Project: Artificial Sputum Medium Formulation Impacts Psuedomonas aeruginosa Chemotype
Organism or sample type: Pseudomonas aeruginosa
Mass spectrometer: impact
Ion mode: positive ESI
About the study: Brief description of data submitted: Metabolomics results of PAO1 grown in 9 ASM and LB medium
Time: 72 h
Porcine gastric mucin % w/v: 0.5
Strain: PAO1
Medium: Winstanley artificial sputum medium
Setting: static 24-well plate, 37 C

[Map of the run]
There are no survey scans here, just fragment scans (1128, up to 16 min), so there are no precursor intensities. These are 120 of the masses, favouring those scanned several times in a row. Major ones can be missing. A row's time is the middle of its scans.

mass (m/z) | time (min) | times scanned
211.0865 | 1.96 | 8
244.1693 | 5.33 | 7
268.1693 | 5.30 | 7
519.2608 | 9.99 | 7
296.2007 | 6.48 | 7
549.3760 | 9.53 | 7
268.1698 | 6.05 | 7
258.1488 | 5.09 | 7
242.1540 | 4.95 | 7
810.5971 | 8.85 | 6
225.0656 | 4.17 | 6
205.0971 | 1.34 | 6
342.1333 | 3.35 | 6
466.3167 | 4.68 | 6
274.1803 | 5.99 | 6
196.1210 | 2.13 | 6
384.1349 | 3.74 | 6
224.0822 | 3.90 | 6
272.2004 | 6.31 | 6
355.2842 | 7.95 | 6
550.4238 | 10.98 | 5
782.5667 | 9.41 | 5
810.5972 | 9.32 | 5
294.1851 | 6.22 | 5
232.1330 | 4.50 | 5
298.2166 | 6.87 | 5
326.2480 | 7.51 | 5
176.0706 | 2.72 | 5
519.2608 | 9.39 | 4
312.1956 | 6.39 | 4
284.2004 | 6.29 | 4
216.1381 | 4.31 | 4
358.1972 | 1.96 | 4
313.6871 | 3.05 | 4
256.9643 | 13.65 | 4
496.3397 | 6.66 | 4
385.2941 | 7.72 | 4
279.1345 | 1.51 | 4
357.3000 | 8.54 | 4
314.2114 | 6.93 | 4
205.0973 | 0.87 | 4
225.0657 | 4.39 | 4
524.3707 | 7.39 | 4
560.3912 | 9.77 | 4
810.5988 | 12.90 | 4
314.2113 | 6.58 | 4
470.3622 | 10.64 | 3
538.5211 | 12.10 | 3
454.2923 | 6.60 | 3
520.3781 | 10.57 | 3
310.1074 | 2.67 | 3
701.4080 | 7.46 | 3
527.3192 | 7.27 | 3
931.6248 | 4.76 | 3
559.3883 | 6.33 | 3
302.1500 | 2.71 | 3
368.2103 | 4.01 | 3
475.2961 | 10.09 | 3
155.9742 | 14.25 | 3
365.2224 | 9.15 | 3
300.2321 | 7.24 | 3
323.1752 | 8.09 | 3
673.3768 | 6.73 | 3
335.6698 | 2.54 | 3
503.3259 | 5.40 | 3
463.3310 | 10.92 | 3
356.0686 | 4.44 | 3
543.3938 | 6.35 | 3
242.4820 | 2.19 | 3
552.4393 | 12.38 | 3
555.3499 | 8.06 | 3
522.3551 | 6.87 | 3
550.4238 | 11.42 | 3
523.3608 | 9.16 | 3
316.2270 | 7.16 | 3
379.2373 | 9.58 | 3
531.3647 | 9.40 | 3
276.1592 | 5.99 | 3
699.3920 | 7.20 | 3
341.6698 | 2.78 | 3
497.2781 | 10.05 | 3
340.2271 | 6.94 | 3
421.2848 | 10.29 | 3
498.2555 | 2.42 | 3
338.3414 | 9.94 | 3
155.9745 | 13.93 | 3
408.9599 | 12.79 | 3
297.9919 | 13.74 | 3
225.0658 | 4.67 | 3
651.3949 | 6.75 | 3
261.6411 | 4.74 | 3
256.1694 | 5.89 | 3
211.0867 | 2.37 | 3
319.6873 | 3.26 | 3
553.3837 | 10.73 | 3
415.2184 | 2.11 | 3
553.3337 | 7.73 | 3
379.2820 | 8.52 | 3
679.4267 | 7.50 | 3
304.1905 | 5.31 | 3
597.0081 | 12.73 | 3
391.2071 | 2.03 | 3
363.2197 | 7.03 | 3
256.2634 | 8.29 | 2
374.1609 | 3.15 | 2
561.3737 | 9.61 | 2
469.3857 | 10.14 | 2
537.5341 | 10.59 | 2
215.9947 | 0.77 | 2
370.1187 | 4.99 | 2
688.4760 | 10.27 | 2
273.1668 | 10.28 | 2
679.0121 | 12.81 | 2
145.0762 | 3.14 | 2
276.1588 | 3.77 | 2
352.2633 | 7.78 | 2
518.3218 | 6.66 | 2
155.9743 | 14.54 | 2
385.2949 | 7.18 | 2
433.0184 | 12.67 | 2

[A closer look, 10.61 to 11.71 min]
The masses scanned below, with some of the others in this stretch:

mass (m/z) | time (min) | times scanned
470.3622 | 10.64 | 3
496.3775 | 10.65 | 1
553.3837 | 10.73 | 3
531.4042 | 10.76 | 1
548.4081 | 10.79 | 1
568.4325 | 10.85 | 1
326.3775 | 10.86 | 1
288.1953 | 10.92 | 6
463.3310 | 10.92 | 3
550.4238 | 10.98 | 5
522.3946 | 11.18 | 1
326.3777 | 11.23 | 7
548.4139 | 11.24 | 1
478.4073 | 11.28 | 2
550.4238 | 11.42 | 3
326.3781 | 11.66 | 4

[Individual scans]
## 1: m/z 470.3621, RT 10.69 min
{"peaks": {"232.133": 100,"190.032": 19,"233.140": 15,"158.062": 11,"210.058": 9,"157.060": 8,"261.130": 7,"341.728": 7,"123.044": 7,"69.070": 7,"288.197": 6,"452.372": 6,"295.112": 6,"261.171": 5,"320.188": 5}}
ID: Ion formula probably C30H48NO3+.
Annotated peaks: 69.070 C5H9+ | 123.044 C7H7O2+ | 232.133 C14H18NO2+ | 233.140 C14H19NO2+• | 288.197 C18H26NO2+

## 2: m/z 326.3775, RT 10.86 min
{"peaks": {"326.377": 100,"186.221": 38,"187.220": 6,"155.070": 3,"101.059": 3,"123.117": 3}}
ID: Tentatively Didecyl-dimethylammonium, CCCCCCCCCC[N+](C)(C)CCCCCCCCCC or a related isomer (C22H48N, [M]+). Class: Organonitrogen compounds.
Annotated peaks: 186.221 C12H28N+ | 326.377 C22H48N+ precursor

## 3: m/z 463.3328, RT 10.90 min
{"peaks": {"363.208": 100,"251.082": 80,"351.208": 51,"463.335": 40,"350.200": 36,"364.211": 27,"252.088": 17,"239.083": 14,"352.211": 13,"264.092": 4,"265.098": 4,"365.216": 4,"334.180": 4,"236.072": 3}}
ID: C30H43N2O2+; most likely C30H42N2O2 as [M+H]+. No structure assigned. Class: Anthracenes.
Annotated peaks: 251.082 C15H11N2O2+ | 350.200 C22H26N2O2+• | 351.208 C22H27N2O2+ | 363.208 C23H27N2O2+ | 463.335 C30H43N2O2+ precursor
Chance of each structure for C30H42N2O2 [M+H]+: 1,4-bis(2-ethylhexylamino)anthracene-9,10-dione, CCCCC(CC)CNc1ccc(NCC(CC)CCCC)c2c1C(=O)c1ccccc1C2=O, p=0.18 | 1,4-bis(octylamino)anthracene-9,10-dione, CCCCCCCCNc1ccc(NCCCCCCCC)c2c1C(=O)c1ccccc1C2=O, p=0.15 | something else, p=0.67

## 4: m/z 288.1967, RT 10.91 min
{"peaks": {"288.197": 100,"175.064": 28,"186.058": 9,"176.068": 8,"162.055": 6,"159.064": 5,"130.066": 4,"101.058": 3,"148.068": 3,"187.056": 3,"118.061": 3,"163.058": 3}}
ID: Composition C18H26NO2+; not identified further. This scan alone may not settle the call.

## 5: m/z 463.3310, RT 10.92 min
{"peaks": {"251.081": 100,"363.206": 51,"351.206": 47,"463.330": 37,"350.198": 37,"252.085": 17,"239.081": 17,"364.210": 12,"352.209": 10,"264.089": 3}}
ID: Tentatively 1,4-bis(octylamino)anthracene-9,10-dione, CCCCCCCCNc1ccc(NCCCCCCCC)c2c1C(=O)c1ccccc1C2=O or a related isomer (C30H42N2O2, [M+H]+). Class: Anthracenes.
Annotated peaks: 239.081 C14H11N2O2+ | 251.081 C15H11N2O2+ | 350.198 C22H26N2O2+• | 351.206 C22H27N2O2+ | 363.206 C23H27N2O2+ | 463.330 C30H43N2O2+ precursor
Chance of each structure for C30H42N2O2 [M+H]+: 1,4-bis(octylamino)anthracene-9,10-dione, CCCCCCCCNc1ccc(NCCCCCCCC)c2c1C(=O)c1ccccc1C2=O, p=0.26 | 1,4-bis(2-ethylhexylamino)anthracene-9,10-dione, CCCCC(CC)CNc1ccc(NCC(CC)CCCC)c2c1C(=O)c1ccccc1C2=O, p=0.26 | something else, p=0.48

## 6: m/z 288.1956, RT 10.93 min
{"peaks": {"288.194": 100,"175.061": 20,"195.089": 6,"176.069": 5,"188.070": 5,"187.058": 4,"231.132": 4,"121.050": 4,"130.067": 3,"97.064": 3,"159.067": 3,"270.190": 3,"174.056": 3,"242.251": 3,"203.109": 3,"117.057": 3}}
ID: Composition C18H26NO2+; not identified further.

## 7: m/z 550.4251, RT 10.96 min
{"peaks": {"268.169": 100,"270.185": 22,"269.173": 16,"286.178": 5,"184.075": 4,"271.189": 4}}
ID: Ion formula probably C36H56NO3+.
Annotated peaks: 268.169 C18H22NO+ | 270.185 C18H24NO+

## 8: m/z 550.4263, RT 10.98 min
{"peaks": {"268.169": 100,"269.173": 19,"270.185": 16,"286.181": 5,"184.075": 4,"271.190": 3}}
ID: Ion formula probably C36H56NO3+.
Annotated peaks: 184.075 C12H10NO+ | 268.169 C18H22NO+ | 270.185 C18H24NO+ | 286.181 C18H24NO2+

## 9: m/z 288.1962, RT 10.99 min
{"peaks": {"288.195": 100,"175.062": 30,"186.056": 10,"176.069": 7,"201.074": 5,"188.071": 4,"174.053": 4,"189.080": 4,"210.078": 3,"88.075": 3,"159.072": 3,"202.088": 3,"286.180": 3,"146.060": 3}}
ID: Composition C18H26NO2+; not identified further. This scan alone may not settle the call.

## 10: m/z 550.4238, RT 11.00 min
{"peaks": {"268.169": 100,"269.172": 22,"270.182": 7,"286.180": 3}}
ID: Ion formula probably C36H56NO3+.
Annotated peaks: 268.169 C18H22NO+

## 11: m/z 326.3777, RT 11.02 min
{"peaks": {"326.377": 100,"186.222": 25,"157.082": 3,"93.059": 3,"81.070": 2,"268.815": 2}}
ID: [M]+ of C22H48N; probably Didecyl-dimethylammonium, CCCCCCCCCC[N+](C)(C)CCCCCCCCCC or a near isomer. Class: Organonitrogen compounds.
Annotated peaks: 186.222 C12H28N+ | 326.377 C22H48N+ precursor

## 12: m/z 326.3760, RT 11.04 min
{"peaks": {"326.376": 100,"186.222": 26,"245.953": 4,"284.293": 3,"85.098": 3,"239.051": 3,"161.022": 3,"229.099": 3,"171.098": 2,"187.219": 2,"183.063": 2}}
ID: [M]+ of C22H48N; probably Didecyl-dimethylammonium, CCCCCCCCCC[N+](C)(C)CCCCCCCCCC or a near isomer. Class: Organonitrogen compounds. This scan alone may not settle the call.
Annotated peaks: 186.222 C12H28N+ | 326.376 C22H48N+ precursor

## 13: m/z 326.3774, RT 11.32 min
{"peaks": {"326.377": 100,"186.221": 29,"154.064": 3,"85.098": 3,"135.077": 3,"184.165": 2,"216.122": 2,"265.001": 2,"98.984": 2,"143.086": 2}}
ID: Tentatively Didecyl-dimethylammonium, CCCCCCCCCC[N+](C)(C)CCCCCCCCCC or a related isomer (C22H48N, [M]+). Class: Organonitrogen compounds.
Annotated peaks: 186.221 C12H28N+ | 326.377 C22H48N+ precursor

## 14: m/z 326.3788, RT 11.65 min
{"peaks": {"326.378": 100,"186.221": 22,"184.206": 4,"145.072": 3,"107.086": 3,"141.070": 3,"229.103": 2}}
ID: Tentatively Didecyl-dimethylammonium, CCCCCCCCCC[N+](C)(C)CCCCCCCCCC or a related isomer (C22H48N, [M]+). Class: Organonitrogen compounds.
Annotated peaks: 184.206 C12H26N+ | 186.221 C12H28N+ | 326.378 C22H48N+ precursor

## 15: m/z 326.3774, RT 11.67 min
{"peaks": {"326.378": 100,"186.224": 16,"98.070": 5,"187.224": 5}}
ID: Ion formula probably C22H48N+.

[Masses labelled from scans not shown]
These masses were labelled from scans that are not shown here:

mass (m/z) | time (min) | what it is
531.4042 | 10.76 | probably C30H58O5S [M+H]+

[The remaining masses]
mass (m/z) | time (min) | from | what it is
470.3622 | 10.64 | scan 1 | tentatively C30H48NO3+
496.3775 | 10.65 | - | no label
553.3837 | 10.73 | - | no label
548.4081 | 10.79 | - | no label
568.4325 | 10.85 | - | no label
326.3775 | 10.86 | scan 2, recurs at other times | tentatively Didecyl-dimethylammonium or an isomer, C22H48N [M]+, usually a lab contaminant (perhaps background, or a peak's tail)
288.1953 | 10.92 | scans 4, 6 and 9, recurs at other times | probably C18H26NO2+ (perhaps background, or a peak's tail)
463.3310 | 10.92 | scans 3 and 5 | tentatively 1,4-bis(octylamino)anthracene-9,10-dione or an isomer, C30H42N2O2 [M+H]+, usually a lab contaminant
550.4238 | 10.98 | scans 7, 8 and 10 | tentatively C36H56NO3+
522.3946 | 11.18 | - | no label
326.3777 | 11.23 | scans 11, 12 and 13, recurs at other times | likely Didecyl-dimethylammonium or an isomer, C22H48N [M]+, usually a lab contaminant (perhaps background, or a peak's tail)
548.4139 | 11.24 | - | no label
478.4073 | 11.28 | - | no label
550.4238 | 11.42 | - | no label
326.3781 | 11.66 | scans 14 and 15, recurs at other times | tentatively Didecyl-dimethylammonium or an isomer, C22H48N [M]+, usually a lab contaminant (perhaps background, or a peak's tail)